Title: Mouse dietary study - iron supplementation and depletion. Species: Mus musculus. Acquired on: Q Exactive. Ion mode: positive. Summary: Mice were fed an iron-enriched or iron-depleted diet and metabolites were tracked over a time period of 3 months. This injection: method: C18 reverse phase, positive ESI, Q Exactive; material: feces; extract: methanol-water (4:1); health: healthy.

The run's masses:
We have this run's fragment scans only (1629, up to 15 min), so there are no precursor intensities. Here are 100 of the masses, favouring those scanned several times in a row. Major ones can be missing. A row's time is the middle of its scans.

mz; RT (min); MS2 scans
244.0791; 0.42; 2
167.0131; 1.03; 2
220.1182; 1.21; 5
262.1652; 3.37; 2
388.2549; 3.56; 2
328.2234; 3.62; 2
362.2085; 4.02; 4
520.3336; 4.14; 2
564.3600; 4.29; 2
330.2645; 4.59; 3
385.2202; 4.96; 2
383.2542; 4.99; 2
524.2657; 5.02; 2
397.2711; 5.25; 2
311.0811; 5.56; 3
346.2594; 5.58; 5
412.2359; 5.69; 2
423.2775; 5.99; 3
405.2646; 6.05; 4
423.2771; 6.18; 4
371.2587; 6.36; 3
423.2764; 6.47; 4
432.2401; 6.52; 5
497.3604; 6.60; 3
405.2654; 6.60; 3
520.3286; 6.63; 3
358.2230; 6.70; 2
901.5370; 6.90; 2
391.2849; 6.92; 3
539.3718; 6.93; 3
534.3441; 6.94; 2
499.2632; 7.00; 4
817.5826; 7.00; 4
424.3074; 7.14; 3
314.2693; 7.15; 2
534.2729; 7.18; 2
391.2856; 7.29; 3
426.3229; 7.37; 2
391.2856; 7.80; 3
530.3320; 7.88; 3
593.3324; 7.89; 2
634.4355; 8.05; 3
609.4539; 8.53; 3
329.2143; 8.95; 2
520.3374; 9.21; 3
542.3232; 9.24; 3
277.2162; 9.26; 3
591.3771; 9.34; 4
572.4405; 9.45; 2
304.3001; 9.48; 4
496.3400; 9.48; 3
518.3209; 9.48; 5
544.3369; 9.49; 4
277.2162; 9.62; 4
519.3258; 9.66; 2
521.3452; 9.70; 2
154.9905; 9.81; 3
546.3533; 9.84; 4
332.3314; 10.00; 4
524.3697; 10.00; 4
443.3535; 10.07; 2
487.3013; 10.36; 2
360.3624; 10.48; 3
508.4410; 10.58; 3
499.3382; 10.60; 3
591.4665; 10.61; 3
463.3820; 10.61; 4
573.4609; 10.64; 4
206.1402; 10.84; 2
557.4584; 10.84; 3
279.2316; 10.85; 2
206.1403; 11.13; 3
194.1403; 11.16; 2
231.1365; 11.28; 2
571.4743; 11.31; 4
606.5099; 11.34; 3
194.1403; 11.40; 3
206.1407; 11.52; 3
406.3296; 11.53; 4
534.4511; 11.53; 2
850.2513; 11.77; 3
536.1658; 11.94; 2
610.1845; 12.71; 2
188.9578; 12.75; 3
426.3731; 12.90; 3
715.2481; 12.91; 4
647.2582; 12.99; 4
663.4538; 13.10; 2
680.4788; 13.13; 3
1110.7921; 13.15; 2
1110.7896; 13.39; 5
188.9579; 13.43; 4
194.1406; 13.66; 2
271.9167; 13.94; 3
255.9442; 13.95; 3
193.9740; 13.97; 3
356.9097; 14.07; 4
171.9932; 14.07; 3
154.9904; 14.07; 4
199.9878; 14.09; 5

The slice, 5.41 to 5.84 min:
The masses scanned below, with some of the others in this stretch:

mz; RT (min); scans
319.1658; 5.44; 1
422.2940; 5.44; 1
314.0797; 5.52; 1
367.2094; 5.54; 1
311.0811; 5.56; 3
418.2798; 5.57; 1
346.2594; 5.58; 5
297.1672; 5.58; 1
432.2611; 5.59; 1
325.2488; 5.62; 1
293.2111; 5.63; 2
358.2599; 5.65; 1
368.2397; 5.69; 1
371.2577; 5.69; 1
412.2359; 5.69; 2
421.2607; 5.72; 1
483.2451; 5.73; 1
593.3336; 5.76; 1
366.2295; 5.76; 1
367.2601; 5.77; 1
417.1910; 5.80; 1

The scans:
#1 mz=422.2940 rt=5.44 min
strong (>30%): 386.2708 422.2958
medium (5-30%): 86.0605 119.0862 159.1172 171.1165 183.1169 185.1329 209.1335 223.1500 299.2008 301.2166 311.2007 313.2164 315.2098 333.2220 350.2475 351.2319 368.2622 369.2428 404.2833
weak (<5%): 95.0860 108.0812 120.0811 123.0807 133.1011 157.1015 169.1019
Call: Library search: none. No confident formula. Losses from the precursor: H2O to 404.2833, 3 H2O to 368.2622. Small ions: 169.1019 C13H13+, 159.1172 C12H15+, 157.1015 C12H13+, 133.1011 C10H13+, 123.0807 C8H11O+, 120.0811 C8H10N+, 119.0862 C9H11+, 108.0812 C7H10N+, 95.0860 C7H11+, 86.0605 C4H8NO+.

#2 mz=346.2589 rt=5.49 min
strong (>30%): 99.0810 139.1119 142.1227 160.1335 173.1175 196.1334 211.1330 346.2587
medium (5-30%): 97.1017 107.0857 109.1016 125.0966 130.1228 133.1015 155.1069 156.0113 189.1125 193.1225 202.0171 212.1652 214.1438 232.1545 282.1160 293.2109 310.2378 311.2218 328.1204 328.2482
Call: Ion C18H36NO5+, likely [M+H]+ of C18H35NO5; structure open.
Peak formulas, by exact mass:
- 346.2587: C18H36NO5+ precursor
- 328.2482: C18H34NO4+ loss of H2O
- 311.2218: C18H31O4+ loss of H2O + NH3
- 310.2378: C18H32NO3+ loss of 2 H2O
- 293.2109: C18H29O3+ loss of 2 H2O + NH3
- 232.1545: C11H22NO4+ loss of C7H14O
- 214.1438: C11H20NO3+ loss of C7H16O2
- 212.1652: C12H22NO2+ loss of C6H14O3
- 189.1125: C9H17O4+ loss of C9H19NO
- 173.1175: C9H17O3+ loss of C9H19NO2
- 160.1335: C8H18NO2+ loss of C10H18O3
- 155.1069: C9H15O2+ loss of C9H21NO3
- 142.1227: C8H16NO+
- 139.1119: C9H15O+
- 133.1015: C10H13+
- 130.1228: C7H16NO+
- 125.0966: C8H13O+
- 109.1016: C8H13+
- 107.0857: C8H11+
- 99.0810: C6H11O+
- 97.1017: C7H13+

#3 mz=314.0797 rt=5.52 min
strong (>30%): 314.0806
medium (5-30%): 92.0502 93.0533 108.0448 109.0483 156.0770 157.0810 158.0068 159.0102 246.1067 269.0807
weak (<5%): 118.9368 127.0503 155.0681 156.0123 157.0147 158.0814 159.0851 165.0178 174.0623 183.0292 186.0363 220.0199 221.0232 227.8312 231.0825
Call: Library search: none. No confident formula. Small ions: 156.0770 C6H10N3O2+, 127.0503 C5H7N2O2+, 108.0448 C6H6NO+, 92.0502 C6H6N+.

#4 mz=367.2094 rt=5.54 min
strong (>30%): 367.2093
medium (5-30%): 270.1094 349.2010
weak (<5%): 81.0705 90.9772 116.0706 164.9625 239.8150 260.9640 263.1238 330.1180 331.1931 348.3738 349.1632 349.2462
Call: Ion formula probably C18H32NaO6+.
Peak formulas, by exact mass:
- 367.2093: C18H32NaO6+ precursor
- 349.2010: C18H30NaO5+ loss of H2O
- 81.0705: C6H9+

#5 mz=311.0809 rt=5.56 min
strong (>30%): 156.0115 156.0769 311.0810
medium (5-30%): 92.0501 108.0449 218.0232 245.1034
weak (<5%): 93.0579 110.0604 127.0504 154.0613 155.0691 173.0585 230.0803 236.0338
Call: [M+H]+, C12H14N4O4S, COc1cc(NS(=O)(=O)c2ccc(N)cc2)nc(OC)n1, Sulfadimethoxine [level 2]. (Benzene and substituted derivatives).
Peak formulas, by exact mass:
- 311.0810: C12H15N4O4S+ precursor
- 245.1034: C12H13N4O2+ loss of H2O2S
- 218.0232: C6H8N3O4S+ loss of C6H7N
- 156.0769: C6H10N3O2+ loss of C6H5NO2S
- 156.0115: C6H6NO2S+ loss of C6H9N3O2
- 154.0613: C6H8N3O2+ loss of C6H7NO2S
- 127.0504: C5H7N2O2+ loss of C7H8N2O2S
- 110.0604: C6H8NO+
- 108.0449: C6H6NO+
- 92.0501: C6H6N+

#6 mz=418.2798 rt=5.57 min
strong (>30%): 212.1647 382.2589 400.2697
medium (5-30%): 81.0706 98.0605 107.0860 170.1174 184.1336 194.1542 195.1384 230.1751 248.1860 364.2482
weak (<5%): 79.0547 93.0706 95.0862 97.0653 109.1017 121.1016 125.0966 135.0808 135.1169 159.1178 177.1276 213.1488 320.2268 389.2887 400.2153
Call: Ion C21H40NO7+, likely [M+H]+ of C21H39NO7; structure open.
Peak formulas, by exact mass:
- 400.2697: C21H38NO6+ loss of H2O
- 382.2589: C21H36NO5+ loss of 2 H2O
- 364.2482: C21H34NO4+ loss of 3 H2O
- 248.1860: C12H26NO4+ loss of C9H14O3
- 230.1751: C12H24NO3+ loss of C9H16O4
- 212.1647: C12H22NO2+
- 195.1384: C12H19O2+
- 194.1542: C12H20NO+
- 184.1336: C10H18NO2+
- 170.1174: C9H16NO2+
- 125.0966: C8H13O+
- 107.0860: C8H11+
- 98.0605: C5H8NO+
- 97.0653: C6H9O+
- 81.0706: C6H9+

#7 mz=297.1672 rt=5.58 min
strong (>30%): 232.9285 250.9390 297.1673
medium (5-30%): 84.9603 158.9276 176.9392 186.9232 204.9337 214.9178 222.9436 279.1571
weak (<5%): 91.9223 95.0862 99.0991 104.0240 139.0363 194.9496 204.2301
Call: Reads as inorganic or metal-containing ion.

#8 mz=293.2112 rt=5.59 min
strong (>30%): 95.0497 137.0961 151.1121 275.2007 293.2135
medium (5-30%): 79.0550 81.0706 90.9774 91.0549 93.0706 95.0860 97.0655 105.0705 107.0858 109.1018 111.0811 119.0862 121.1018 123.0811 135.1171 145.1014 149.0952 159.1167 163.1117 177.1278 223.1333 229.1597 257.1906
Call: Composition C18H29O3+; not identified further.
Peak formulas, by exact mass:
- 293.2135: C18H29O3+ precursor
- 275.2007: C18H27O2+ loss of H2O
- 257.1906: C18H25O+ loss of 2 H2O
- 229.1597: C16H21O+
- 223.1333: C13H19O3+ loss of C5H10
- 177.1278: C12H17O+ loss of C6H12O2
- 163.1117: C11H15O+ loss of C7H14O2
- 159.1167: C12H15+ loss of C6H14O3
- 151.1121: C10H15O+ loss of C8H14O2
- 145.1014: C11H13+ loss of C7H16O3
- 137.0961: C9H13O+ loss of C9H16O2
- 135.1171: C10H15+ loss of C8H14O3
- 123.0811: C8H11O+ loss of C10H18O2
- 121.1018: C9H13+ loss of C9H16O3
- 119.0862: C9H11+ loss of C9H18O3
- 111.0811: C7H11O+ loss of C11H18O2
- 109.1018: C8H13+ loss of C10H16O3
- 107.0858: C8H11+ loss of C10H18O3
- 105.0705: C8H9+ loss of C10H20O3
- 97.0655: C6H9O+ loss of C12H20O2
- 95.0860: C7H11+ loss of C11H18O3
- 95.0497: C6H7O+ loss of C12H22O2
- 93.0706: C7H9+
- 91.0549: C7H7+
- 81.0706: C6H9+
- 79.0550: C6H7+

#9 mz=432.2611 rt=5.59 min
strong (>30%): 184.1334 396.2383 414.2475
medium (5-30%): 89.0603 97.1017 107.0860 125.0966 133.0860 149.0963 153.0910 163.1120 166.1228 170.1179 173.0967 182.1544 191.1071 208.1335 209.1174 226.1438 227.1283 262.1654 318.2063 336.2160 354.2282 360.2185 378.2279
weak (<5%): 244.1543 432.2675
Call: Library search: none. No confident formula. Small ions: 125.0966 C8H13O+, 107.0860 C8H11+, 97.1017 C7H13+, 89.0603 C4H9O2+. Often a marker: 89.0603 (polyethylene glycol unit); isomers are possible.

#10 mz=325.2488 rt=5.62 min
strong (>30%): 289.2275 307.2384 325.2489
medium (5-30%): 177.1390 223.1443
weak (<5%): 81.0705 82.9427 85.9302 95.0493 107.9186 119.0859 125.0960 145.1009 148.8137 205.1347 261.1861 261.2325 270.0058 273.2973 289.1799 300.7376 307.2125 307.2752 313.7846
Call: Ion C18H33N2O3+, likely [M+H]+ of C18H32N2O3; structure open.
Peak formulas, by exact mass:
- 325.2489: C18H33N2O3+ precursor
- 307.2384: C18H31N2O2+ loss of H2O
- 289.2275: C18H29N2O+ loss of 2 H2O
- 223.1443: C12H19N2O2+ loss of C6H14O
- 177.1390: C11H17N2+ loss of C7H16O3

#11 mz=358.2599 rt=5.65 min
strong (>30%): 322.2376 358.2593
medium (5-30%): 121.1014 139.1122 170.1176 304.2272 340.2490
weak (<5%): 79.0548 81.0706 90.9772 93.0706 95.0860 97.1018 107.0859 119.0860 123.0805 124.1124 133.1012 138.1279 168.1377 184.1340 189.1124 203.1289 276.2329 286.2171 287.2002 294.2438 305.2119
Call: Ion C19H36NO5+, likely [M+H]+ of C19H35NO5; structure open.
Peak formulas, by exact mass:
- 358.2593: C19H36NO5+ precursor
- 340.2490: C19H34NO4+ loss of H2O
- 322.2376: C19H32NO3+ loss of 2 H2O
- 305.2119: C19H29O3+ loss of 2 H2O + NH3
- 304.2272: C19H30NO2+ loss of 3 H2O
- 294.2438: C18H32NO2+ loss of CH2O2 + H2O
- 286.2171: C19H28NO+
- 276.2329: C18H30NO+
- 203.1289: C10H19O4+ loss of C9H17NO
- 189.1124: C9H17O4+ loss of C10H19NO
- 184.1340: C10H18NO2+ loss of C9H18O3
- 170.1176: C9H16NO2+ loss of C10H20O3
- 139.1122: C9H15O+
- 138.1279: C9H16N+
- 133.1012: C10H13+
- 124.1124: C8H14N+
- 123.0805: C8H11O+
- 121.1014: C9H13+
- 119.0860: C9H11+
- 107.0859: C8H11+
- 97.1018: C7H13+
- 95.0860: C7H11+
- 93.0706: C7H9+
- 81.0706: C6H9+
- 79.0548: C6H7+

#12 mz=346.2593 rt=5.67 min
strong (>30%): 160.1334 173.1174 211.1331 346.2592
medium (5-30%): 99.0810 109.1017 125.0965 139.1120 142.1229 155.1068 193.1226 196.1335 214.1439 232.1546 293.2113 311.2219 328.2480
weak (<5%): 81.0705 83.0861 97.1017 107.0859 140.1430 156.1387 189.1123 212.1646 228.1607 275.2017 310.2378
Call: Ion C18H36NO5+, likely [M+H]+ of C18H35NO5; structure open.
Peak formulas, by exact mass:
- 346.2592: C18H36NO5+ precursor
- 328.2480: C18H34NO4+ loss of H2O
- 311.2219: C18H31O4+ loss of H2O + NH3
- 310.2378: C18H32NO3+ loss of 2 H2O
- 293.2113: C18H29O3+ loss of 2 H2O + NH3
- 232.1546: C11H22NO4+ loss of C7H14O
- 214.1439: C11H20NO3+ loss of C7H16O2
- 212.1646: C12H22NO2+ loss of C6H14O3
- 189.1123: C9H17O4+ loss of C9H19NO
- 173.1174: C9H17O3+ loss of C9H19NO2
- 160.1334: C8H18NO2+ loss of C10H18O3
- 156.1387: C9H18NO+ loss of C9H18O4
- 155.1068: C9H15O2+ loss of C9H21NO3
- 142.1229: C8H16NO+
- 140.1430: C9H18N+
- 139.1120: C9H15O+
- 125.0965: C8H13O+
- 109.1017: C8H13+
- 107.0859: C8H11+
- 99.0810: C6H11O+
- 97.1017: C7H13+
- 83.0861: C6H11+
- 81.0705: C6H9+

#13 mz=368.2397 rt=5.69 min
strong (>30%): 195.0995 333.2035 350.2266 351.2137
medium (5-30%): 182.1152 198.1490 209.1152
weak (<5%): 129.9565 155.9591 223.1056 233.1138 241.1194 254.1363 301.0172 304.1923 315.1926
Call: Ion C18H35NNaO5+, likely [M+Na]+ of C18H35NO5; structure open. This ion alone may not settle the call.
Peak formulas, by exact mass:
- 209.1152: C10H18NaO3+ loss of C8H17NO2
- 198.1490: C11H20NO2+ loss of C7H15NaO3
- 195.0995: C9H16NaO3+ loss of C9H19NO2
- 182.1152: C8H17NNaO2+ loss of C10H18O3

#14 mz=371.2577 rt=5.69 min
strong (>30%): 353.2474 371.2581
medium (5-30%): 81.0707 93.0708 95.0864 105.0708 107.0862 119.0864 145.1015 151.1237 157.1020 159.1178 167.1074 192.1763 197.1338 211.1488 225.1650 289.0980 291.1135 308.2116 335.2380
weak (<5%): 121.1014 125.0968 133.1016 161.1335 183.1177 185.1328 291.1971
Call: Composition C24H35O3+; not identified further. Class: Steroids and steroid derivatives.
Peak formulas, by exact mass:
- 371.2581: C24H35O3+ precursor
- 353.2474: C24H33O2+ loss of H2O
- 335.2380: C24H31O+ loss of 2 H2O
- 291.1971: C18H27O3+ loss of C6H8
- 225.1650: C17H21+ loss of C7H14O3
- 211.1488: C16H19+ loss of C8H16O3
- 197.1338: C15H17+ loss of C9H18O3
- 185.1328: C14H17+ loss of C10H18O3
- 183.1177: C14H15+ loss of C10H20O3
- 167.1074: C10H15O2+
- 161.1335: C12H17+
- 159.1178: C12H15+
- 157.1020: C12H13+
- 145.1015: C11H13+
- 133.1016: C10H13+
- 125.0968: C8H13O+
- 121.1014: C9H13+
- 119.0864: C9H11+
- 107.0862: C8H11+
- 105.0708: C8H9+
- 95.0864: C7H11+
- 93.0708: C7H9+
- 81.0707: C6H9+

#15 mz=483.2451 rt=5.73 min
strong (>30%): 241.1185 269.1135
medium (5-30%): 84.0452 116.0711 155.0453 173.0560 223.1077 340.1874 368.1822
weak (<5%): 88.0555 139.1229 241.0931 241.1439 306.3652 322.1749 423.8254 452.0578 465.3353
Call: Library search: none. Ranked ion formulas (unconfirmed): C22H35N4O8+, score 0.13. Small ions: 173.0560 C6H9N2O4+, 155.0453 C6H7N2O3+, 116.0711 C5H10NO2+, 84.0452 C4H6NO+.

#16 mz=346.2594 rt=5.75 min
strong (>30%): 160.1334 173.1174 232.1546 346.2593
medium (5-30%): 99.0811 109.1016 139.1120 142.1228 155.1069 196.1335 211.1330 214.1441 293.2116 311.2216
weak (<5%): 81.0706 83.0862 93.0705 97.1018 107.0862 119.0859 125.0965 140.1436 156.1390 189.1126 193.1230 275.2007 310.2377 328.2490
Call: Ion C18H36NO5+, likely [M+H]+ of C18H35NO5; structure open.
Peak formulas, by exact mass:
- 346.2593: C18H36NO5+ precursor
- 328.2490: C18H34NO4+ loss of H2O
- 311.2216: C18H31O4+ loss of H2O + NH3
- 310.2377: C18H32NO3+ loss of 2 H2O
- 293.2116: C18H29O3+ loss of 2 H2O + NH3
- 275.2007: C18H27O2+
- 232.1546: C11H22NO4+ loss of C7H14O
- 214.1441: C11H20NO3+ loss of C7H16O2
- 189.1126: C9H17O4+ loss of C9H19NO
- 173.1174: C9H17O3+ loss of C9H19NO2
- 160.1334: C8H18NO2+ loss of C10H18O3
- 156.1390: C9H18NO+ loss of C9H18O4
- 155.1069: C9H15O2+ loss of C9H21NO3
- 142.1228: C8H16NO+
- 140.1436: C9H18N+
- 139.1120: C9H15O+
- 125.0965: C8H13O+
- 119.0859: C9H11+
- 109.1016: C8H13+
- 99.0811: C6H11O+
- 97.1018: C7H13+
- 93.0705: C7H9+
- 83.0862: C6H11+
- 81.0706: C6H9+

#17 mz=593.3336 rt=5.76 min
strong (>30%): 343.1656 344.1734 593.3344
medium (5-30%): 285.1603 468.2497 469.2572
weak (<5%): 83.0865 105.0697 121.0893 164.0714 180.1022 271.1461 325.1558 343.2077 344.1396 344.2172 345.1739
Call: Ion C33H45N4O6+, likely [M+H]+ of C33H44N4O6; structure open. Class: Tetrapyrroles and derivatives.
Structure candidates for C33H44N4O6 [M+H]+, most likely first:
- CCC1=C(C)C(Cc2[nH]c(C=C3N=C(CC4NC(=O)C(C)C4CC)C(C)=C3CCC(=O)O)c(CCC(=O)O)c2C)NC1=O (in silico) 0.16
- not listed 0.84
Peak formulas, by exact mass:
- 593.3344: C33H45N4O6+ precursor
- 468.2497: C26H34N3O5+ loss of C7H11NO
- 344.1734: C19H24N2O4+•
- 343.1656: C19H23N2O4+
- 285.1603: C17H21N2O2+

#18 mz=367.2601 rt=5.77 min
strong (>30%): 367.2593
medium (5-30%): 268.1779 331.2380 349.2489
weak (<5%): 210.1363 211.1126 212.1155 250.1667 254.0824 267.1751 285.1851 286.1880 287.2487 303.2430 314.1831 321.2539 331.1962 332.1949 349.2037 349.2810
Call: Ion formula probably C20H35N2O4+.
Structure candidates for C20H34N2O4 [M+H]+, most likely first:
- CCCCCCC1CCC2(NC(=O)NC2=O)C1CCCCCCC(=O)O 0.10
- not listed 0.90
Peak formulas, by exact mass:
- 367.2593: C20H35N2O4+ precursor
- 349.2489: C20H33N2O3+ loss of H2O
- 331.2380: C20H31N2O2+ loss of 2 H2O
- 303.2430: C19H31N2O+ loss of CH2O2 + H2O
- 287.2487: C19H31N2+ loss of CH4O4
- 268.1779: C14H24N2O3+•

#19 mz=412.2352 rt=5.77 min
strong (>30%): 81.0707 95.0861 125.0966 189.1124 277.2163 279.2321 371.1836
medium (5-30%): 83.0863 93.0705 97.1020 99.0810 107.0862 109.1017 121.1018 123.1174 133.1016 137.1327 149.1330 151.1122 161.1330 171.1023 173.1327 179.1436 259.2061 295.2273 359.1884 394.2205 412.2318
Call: Ion formula probably C18H38NO7S+. A better scan would help confirm this.
Peak formulas, by exact mass:
- 359.1884: C18H31O5S+ loss of 2 H2O + NH3
- 189.1124: C9H17O4+
- 179.1436: C12H19O+
- 173.1327: C13H17+
- 171.1023: C9H15O3+
- 161.1330: C12H17+
- 151.1122: C10H15O+
- 149.1330: C11H17+
- 137.1327: C10H17+
- 133.1016: C10H13+
- 125.0966: C8H13O+
- 123.1174: C9H15+
- 121.1018: C9H13+
- 109.1017: C8H13+
- 107.0862: C8H11+
- 99.0810: C6H11O+
- 97.1020: C7H13+
- 95.0861: C7H11+
- 93.0705: C7H9+
- 83.0863: C6H11+
- 81.0707: C6H9+

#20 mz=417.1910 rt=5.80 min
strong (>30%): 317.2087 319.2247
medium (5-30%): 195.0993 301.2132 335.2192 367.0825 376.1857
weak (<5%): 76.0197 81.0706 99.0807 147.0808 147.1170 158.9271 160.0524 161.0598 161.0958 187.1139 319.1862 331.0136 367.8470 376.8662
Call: Ion formula probably C18H34NaO7S+.
Structure candidates for C18H34O7S [M+Na]+, most likely first:
- 8-(3-octyloxiran-2-yl)-8-sulfooctaneperoxoic acid, CCCCCCCCC1OC1C(CCCCCCC(=O)OO)S(=O)(=O)O 0.08
- 9-(3-heptyloxiran-2-yl)-9-sulfononaneperoxoic acid, CCCCCCCC1OC1C(CCCCCCCC(=O)OO)S(=O)(=O)O 0.07
- 10-hydroxy-11-(3-pentyloxiran-2-yl)-9-sulfoundecanoic acid, CCCCCC1OC1CC(O)C(CCCCCCCC(=O)O)S(=O)(=O)O 0.06
- not listed 0.79
Peak formulas, by exact mass:
- 335.2192: C18H32NaO4+ loss of H2O3S
- 319.2247: C18H32NaO3+ loss of H2O4S
- 195.0993: C9H16NaO3+

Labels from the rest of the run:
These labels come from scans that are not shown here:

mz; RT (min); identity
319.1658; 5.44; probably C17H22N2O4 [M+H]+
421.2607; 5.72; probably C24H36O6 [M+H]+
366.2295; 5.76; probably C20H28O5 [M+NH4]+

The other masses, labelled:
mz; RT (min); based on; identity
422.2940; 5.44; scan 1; unknown
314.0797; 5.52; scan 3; unknown
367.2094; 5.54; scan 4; tentatively C18H32NaO6+
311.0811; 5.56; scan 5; putatively Sulfadimethoxine, C12H14N4O4S [M+H]+, often an added standard
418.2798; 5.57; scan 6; probably C21H39NO7 [M+H]+
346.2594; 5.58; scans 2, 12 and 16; probably C18H35NO5 [M+H]+
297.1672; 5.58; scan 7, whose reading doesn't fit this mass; unknown
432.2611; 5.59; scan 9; unknown
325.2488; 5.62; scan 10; probably C18H32N2O3 [M+H]+
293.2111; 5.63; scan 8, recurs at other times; C18H29O3+ (perhaps background, or a peak's tail)
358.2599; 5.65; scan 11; probably C19H35NO5 [M+H]+
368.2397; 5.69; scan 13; probably C18H35NO5 [M+Na]+
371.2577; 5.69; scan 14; C24H35O3+
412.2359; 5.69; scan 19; tentatively C18H38NO7S+
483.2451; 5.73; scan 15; unknown
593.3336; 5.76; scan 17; probably C33H44N4O6 [M+H]+
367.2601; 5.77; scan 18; tentatively C20H35N2O4+
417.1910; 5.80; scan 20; tentatively C18H34NaO7S+